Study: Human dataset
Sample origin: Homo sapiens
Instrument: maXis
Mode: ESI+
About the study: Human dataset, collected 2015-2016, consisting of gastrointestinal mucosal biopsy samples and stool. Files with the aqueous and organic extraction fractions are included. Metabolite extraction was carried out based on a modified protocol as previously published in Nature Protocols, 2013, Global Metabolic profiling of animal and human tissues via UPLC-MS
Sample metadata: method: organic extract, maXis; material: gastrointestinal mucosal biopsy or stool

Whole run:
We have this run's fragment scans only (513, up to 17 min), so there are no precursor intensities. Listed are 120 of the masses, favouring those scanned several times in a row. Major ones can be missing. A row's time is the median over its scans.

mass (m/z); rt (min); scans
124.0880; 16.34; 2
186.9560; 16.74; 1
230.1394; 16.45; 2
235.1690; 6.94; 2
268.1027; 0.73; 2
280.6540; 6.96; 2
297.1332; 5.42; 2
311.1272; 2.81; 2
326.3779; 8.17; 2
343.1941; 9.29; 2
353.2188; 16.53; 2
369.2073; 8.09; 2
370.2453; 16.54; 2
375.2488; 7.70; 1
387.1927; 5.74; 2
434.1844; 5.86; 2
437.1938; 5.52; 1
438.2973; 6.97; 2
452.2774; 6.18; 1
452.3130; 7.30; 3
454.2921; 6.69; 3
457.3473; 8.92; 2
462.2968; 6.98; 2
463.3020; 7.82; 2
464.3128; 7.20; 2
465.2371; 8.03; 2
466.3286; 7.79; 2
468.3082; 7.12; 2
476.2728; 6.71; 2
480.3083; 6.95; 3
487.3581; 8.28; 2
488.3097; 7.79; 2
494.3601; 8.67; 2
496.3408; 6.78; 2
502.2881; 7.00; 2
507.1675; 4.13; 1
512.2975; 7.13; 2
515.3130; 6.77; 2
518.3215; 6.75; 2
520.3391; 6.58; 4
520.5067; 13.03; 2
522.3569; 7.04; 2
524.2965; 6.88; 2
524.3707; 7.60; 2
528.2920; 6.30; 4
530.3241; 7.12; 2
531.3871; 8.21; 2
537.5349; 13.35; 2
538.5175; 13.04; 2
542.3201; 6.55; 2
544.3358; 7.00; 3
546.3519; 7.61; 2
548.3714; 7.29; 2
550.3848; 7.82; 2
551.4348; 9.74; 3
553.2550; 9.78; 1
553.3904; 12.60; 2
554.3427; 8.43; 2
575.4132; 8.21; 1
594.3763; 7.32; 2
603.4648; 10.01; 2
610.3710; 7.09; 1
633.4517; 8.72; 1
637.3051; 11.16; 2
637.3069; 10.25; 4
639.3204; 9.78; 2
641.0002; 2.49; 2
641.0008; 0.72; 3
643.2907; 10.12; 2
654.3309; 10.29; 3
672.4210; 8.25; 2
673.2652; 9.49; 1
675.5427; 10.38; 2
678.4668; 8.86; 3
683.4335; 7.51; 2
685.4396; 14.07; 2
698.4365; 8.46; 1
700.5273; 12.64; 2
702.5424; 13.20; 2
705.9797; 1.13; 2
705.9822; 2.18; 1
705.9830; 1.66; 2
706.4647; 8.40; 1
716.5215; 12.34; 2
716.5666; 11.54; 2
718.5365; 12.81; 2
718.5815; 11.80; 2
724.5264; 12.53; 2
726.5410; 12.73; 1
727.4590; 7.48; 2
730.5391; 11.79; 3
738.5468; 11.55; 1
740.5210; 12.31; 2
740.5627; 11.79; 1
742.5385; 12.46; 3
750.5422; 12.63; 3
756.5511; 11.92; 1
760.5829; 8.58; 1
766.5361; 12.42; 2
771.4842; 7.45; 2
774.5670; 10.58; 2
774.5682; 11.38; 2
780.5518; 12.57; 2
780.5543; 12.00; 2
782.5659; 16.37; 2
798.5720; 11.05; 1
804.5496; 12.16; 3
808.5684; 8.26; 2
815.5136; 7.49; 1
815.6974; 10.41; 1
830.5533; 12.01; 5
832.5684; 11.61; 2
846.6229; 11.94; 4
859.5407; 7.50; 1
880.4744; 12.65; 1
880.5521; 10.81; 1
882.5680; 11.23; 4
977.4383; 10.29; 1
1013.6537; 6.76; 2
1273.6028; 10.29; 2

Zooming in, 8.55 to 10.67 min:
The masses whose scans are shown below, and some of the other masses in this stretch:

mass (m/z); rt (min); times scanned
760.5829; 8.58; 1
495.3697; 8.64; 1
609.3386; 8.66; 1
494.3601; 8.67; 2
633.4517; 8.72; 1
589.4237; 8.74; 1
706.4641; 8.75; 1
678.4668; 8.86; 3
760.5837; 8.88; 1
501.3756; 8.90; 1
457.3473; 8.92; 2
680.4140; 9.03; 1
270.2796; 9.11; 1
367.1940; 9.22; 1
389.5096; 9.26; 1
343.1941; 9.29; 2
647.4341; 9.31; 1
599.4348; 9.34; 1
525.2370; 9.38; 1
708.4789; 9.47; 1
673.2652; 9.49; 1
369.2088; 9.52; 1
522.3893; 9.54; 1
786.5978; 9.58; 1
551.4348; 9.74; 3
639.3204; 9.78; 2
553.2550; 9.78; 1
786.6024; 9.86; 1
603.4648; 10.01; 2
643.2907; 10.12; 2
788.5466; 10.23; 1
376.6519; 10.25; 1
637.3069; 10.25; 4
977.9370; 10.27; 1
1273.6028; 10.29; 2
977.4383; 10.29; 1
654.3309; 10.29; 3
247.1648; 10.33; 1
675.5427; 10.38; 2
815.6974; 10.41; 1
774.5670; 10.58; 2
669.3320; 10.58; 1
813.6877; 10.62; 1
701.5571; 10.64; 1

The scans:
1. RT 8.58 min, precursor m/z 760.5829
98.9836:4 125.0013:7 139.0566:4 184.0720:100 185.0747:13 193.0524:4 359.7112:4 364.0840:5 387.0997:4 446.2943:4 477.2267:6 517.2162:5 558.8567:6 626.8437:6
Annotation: Lipid: PC 34:1 (C42H82NO8P, [M+H]+). Only the total of carbons and double bonds is known.
Fragment ions:
- 98.9836 H4O4P+

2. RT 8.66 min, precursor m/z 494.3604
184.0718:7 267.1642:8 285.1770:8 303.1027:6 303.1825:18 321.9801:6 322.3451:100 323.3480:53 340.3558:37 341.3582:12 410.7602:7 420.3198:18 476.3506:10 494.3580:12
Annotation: Probably LPE O-20:1, C25H52NO6P, as [M+H]+. Estimated probability 0.76.
Fragment ions:
- 322.3451 C22H44N+ (C3H9O6P lost)
- 340.3558 C22H46NO+ (C3H7O5P lost)
- 420.3198 C22H47NO4P+ (C3H6O2 lost)
- 476.3506 C25H51NO5P+ (H2O lost)
- 494.3580 C25H53NO6P+ (precursor)

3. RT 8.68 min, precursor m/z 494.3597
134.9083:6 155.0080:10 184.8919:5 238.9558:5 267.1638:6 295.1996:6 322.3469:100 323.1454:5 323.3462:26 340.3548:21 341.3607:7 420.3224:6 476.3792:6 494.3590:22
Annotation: Tentatively the lipid LPE O-20:1 (C25H52NO6P, [M+H]+). Estimated probability 0.59.
Fragment ions:
- 322.3469 C22H44N+ (C3H9O6P lost)
- 340.3548 C22H46NO+ (C3H7O5P lost)
- 420.3224 C22H47NO4P+ (C3H6O2 lost)
- 494.3590 C25H53NO6P+ (precursor)

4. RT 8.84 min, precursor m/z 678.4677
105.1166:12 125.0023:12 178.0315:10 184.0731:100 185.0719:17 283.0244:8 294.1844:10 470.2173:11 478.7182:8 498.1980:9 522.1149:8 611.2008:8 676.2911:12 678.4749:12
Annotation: Ion formula probably C35H69NO9P+. Estimated probability 0.52.

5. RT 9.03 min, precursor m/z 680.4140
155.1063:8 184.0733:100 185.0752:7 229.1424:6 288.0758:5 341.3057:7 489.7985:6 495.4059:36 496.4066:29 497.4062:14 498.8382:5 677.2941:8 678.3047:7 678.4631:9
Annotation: Tentatively the lipid PS 27:1;O (C33H62NO11P, [M+H]+). Estimated probability 0.62.
Fragment ions:
- 155.1063 C9H15O2+
- 229.1424 C12H21O4+
- 288.0758 C15H15NO3P+
- 341.3057 C21H41O3+
- 495.4059 C30H55O5+ (C3H8NO6P lost)

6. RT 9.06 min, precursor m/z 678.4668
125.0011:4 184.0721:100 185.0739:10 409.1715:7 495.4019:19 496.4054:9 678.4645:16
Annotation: Ion formula probably C35H69NO9P+. Estimated probability 0.52. Class: Glycerophospholipids.
Fragment ions:
- 495.4019 C30H55O5+ (C5H14NO4P lost)
- 678.4645 C35H69NO9P+ (precursor)

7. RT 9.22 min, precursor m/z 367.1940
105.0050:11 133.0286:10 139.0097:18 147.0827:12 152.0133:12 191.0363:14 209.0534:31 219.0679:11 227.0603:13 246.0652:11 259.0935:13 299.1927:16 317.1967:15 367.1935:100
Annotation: Unknown.

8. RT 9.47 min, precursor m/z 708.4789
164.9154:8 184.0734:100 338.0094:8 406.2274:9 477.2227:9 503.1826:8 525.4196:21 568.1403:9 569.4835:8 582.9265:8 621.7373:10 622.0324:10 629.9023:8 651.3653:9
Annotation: Ion formula probably C36H71NO10P+. Estimated probability 0.80.

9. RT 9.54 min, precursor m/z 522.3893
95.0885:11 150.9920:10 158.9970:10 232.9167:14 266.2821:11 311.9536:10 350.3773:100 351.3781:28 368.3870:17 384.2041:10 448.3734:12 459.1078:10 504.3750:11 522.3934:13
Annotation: Formula candidates: C29H52N3O5+ 0.27.

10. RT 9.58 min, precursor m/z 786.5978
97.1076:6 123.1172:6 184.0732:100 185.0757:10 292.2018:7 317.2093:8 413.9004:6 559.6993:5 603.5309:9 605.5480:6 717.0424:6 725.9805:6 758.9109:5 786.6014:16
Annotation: PC 36:2, C44H84NO8P, [M+H]+; phosphatidylcholine by its class-specific fragments.
Fragment ions:
- 123.1172 C9H15+
- 292.2018 C14H31NO3P+
- 317.2093 C20H29O3+
- 603.5309 C39H71O4+ (C5H14NO4P lost)
- 605.5480 C39H73O4+ (C5H12NO4P lost)
- 786.6014 C44H85NO8P+ (precursor)

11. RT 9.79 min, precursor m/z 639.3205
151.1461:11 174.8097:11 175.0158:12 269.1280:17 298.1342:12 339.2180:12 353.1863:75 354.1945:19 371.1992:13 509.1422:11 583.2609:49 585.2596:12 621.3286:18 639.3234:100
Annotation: Mass differences fit C4H8 to 583.2609.

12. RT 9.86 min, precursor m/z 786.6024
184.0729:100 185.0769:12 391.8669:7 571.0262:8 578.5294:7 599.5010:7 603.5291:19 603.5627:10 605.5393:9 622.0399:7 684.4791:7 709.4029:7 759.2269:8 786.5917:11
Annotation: Ion formula probably C44H85NO8P+. Estimated probability 0.77.
Fragment ions:
- 578.5294 C33H73NO4P+
- 786.5917 C44H85NO8P+ (precursor)

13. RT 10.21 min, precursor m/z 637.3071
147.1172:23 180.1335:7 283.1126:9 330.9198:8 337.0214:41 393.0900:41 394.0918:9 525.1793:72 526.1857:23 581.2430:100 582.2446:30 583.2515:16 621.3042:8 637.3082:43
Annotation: Mass differences fit C4H8 to 581.2430. Low-mass fragments fit 147.1172 C11H15+.

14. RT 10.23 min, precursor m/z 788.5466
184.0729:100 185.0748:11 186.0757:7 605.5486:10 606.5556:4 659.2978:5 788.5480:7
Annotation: Ion formula probably C42H79NO10P+. Estimated probability 0.80.
Fragment ions:
- 605.5486 C39H73O4+ (C3H6NO6P lost)
- 788.5480 C42H79NO10P+ (precursor)

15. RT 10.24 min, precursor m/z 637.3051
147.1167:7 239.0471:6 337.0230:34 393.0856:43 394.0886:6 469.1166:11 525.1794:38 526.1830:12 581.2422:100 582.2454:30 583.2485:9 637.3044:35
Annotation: Ion formula probably C33H51O8P2+. Estimated probability 0.58.
Fragment ions:
- 147.1167 C11H15+
- 393.0856 C15H23O8P2+
- 469.1166 C21H27O8P2+ (C12H24 lost)
- 525.1794 C25H35O8P2+ (C8H16 lost)
- 581.2422 C29H43O8P2+ (C4H8 lost)
- 637.3044 C33H51O8P2+ (precursor)

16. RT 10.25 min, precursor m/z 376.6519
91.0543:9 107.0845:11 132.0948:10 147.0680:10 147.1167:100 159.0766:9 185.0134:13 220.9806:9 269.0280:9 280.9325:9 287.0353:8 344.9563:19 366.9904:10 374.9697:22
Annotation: Low-mass fragments fit 147.1167 C11H15+, 91.0543 C7H7+.

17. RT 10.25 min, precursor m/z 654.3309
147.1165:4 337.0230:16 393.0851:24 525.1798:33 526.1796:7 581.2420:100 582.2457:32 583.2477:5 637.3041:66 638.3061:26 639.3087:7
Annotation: Ion formula probably C33H54NO8P2+. This spectrum alone may not be enough to confirm it. Estimated probability 0.60.
Fragment ions:
- 147.1165 C11H15+
- 393.0851 C15H23O8P2+
- 525.1798 C25H35O8P2+ (C8H19N lost)
- 581.2420 C29H43O8P2+ (C4H11N lost)
- 637.3041 C33H51O8P2+ (NH3 lost)
Possible structures for C33H50O8P2 [M+NH4]+ (probability):
- 30% CC(C)(C)c1ccc(OP2(=O)OCC3(CO2)COP(=O)(Oc2ccc(C(C)(C)C)cc2C(C)(C)C)OC3)c(C(C)(C)C)c1
- 70% not listed

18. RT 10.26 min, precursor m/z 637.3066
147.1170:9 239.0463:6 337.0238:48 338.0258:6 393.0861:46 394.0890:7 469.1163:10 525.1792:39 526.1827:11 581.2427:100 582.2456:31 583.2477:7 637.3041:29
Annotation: Ion formula probably C33H51O8P2+. Estimated probability 0.58.
Fragment ions:
- 147.1170 C11H15+
- 239.0463 C11H12O4P+
- 393.0861 C15H23O8P2+
- 469.1163 C21H27O8P2+ (C12H24 lost)
- 525.1792 C25H35O8P2+ (C8H16 lost)
- 581.2427 C29H43O8P2+ (C4H8 lost)
- 637.3041 C33H51O8P2+ (precursor)
Possible structures for C33H50O8P2 [M+H]+ (probability):
- 29% CC(C)(C)c1ccc(OP2(=O)OCC3(CO2)COP(=O)(Oc2ccc(C(C)(C)C)cc2C(C)(C)C)OC3)c(C(C)(C)C)c1
- 71% not listed

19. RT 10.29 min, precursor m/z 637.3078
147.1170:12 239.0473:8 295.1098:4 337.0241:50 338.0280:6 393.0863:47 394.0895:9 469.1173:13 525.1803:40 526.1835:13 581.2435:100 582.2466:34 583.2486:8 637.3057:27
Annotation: Ion formula probably C33H51O8P2+. Estimated probability 0.58.
Fragment ions:
- 147.1170 C11H15+
- 393.0863 C15H23O8P2+
- 469.1173 C21H27O8P2+ (C12H24 lost)
- 525.1803 C25H35O8P2+ (C8H16 lost)
- 581.2435 C29H43O8P2+ (C4H8 lost)
- 637.3057 C33H51O8P2+ (precursor)
Possible structures for C33H50O8P2 [M+H]+ (probability):
- 29% CC(C)(C)c1ccc(OP2(=O)OCC3(CO2)COP(=O)(Oc2ccc(C(C)(C)C)cc2C(C)(C)C)OC3)c(C(C)(C)C)c1
- 71% not listed

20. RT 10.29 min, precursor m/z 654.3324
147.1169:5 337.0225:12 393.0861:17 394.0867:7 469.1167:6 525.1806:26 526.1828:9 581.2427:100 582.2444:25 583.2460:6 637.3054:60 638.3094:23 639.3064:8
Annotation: Mass differences fit NH3 to 637.3054. Low-mass fragments fit 147.1169 C11H15+.

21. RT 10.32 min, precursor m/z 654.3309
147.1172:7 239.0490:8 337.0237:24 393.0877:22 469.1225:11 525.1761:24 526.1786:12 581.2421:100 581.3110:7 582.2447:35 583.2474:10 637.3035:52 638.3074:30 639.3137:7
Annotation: Ion formula probably C33H54NO8P2+. This spectrum alone may not be enough to confirm it. Estimated probability 0.58.
Fragment ions:
- 147.1172 C11H15+
- 525.1761 C25H35O8P2+ (C8H19N lost)
- 581.2421 C29H43O8P2+ (C4H11N lost)
- 581.3110 C31H51O6P2+ (C2H3NO2 lost)
- 637.3035 C33H51O8P2+ (NH3 lost)

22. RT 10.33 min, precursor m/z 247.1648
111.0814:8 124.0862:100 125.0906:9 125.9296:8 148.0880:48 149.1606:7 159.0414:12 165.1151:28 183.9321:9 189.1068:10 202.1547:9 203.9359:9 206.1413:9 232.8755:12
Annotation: Ion formula probably C11H23N2O4+. Some main peaks are unassigned, so the spectrum may be mixed.

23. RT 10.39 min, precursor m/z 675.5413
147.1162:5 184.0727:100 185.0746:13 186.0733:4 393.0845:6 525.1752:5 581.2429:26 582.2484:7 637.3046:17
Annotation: Probably SM 32:1;O2, C37H75N2O6P, as [M+H]+. Estimated probability 0.84.
Fragment ions:
- 147.1162 C11H15+

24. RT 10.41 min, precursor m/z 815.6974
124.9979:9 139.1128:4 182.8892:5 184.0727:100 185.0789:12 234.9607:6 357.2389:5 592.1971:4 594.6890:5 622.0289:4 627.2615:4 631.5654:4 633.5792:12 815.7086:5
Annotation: Likely formula C47H95N2O6P ([M+H]+, ion C47H96N2O6P+). Estimated probability 0.90. Class: Sphingolipids.
Fragment ions:
- 124.9979 C4HN2O3+

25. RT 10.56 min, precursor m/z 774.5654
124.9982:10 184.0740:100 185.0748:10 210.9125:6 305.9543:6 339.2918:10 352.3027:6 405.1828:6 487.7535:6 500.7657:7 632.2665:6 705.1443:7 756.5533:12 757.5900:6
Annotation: Likely formula C42H80NO9P ([M+H]+, ion C42H81NO9P+). Estimated probability 0.76. Class: Glycerophospholipids.
Fragment ions:
- 124.9982 C2H6O4P+
- 756.5533 C42H79NO8P+ (H2O lost)

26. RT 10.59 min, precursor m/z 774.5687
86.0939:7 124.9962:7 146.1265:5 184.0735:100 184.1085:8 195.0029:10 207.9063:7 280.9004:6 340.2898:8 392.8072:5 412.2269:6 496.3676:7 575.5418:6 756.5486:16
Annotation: Ion formula probably C42H81NO9P+. This scan alone may not settle the call. Estimated probability 0.71.
Fragment ions:
- 184.1085 C6H19NO3P+
- 756.5486 C42H79NO8P+ (H2O lost)

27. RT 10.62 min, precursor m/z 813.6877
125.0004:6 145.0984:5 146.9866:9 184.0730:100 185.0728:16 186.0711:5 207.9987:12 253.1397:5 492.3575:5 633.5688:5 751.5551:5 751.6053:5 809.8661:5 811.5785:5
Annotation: Ion formula probably C47H94N2O6P+. Estimated probability 0.56.
Fragment ions:
- 125.0004 C2H6O4P+
- 207.9987 C5H7NO6P+
- 751.6053 C44H84N2O5P+

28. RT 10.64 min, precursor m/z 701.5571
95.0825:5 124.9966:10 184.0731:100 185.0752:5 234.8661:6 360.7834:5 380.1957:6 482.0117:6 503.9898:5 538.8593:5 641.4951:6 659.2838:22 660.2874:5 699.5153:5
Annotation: Lipid: SM 34:2;O2 (C39H77N2O6P, [M+H]+).
Fragment ions:
- 124.9966 C4HN2O3+
- 380.1957 C20H31NO4P+
- 641.4951 C36H70N2O5P+ (C3H8O lost)

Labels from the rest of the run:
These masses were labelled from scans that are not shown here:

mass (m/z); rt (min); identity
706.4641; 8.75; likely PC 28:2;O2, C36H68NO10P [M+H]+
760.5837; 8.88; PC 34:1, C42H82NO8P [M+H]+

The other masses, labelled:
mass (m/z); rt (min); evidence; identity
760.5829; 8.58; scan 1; PC 34:1, C42H82NO8P [M+H]+
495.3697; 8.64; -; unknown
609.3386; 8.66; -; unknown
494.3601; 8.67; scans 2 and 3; likely LPE O-20:1, C25H52NO6P [M+H]+
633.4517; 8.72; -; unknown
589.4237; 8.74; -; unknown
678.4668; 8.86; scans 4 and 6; tentatively C35H69NO9P+
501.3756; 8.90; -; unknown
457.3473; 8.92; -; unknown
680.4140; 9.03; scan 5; tentatively PS 27:1;O, C33H62NO11P [M+H]+
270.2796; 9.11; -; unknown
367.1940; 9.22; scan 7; unknown
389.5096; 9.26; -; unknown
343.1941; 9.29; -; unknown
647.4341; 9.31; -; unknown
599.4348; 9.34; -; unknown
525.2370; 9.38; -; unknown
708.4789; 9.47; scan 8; tentatively C36H71NO10P+
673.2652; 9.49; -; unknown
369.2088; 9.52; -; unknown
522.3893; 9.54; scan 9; unknown
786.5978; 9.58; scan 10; PC 36:2, C44H84NO8P [M+H]+
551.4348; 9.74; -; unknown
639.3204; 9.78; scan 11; unknown
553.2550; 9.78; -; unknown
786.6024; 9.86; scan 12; tentatively C44H85NO8P+
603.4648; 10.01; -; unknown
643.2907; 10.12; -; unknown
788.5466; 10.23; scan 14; tentatively C42H79NO10P+
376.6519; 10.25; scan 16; unknown
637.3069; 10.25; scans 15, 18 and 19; tentatively C33H51O8P2+
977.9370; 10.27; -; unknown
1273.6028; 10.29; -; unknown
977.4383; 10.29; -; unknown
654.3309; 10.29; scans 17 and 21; tentatively C33H54NO8P2+
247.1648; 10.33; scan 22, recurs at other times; tentatively C11H23N2O4+ (the spectrum may be mixed) (perhaps background, or a peak's tail)
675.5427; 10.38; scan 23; likely SM 32:1;O2, C37H75N2O6P [M+H]+
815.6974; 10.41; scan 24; probably C47H95N2O6P [M+H]+
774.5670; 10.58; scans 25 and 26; probably C42H80NO9P [M+H]+
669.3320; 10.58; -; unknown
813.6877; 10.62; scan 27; tentatively C47H94N2O6P+
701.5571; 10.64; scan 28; SM 34:2;O2, C39H77N2O6P [M+H]+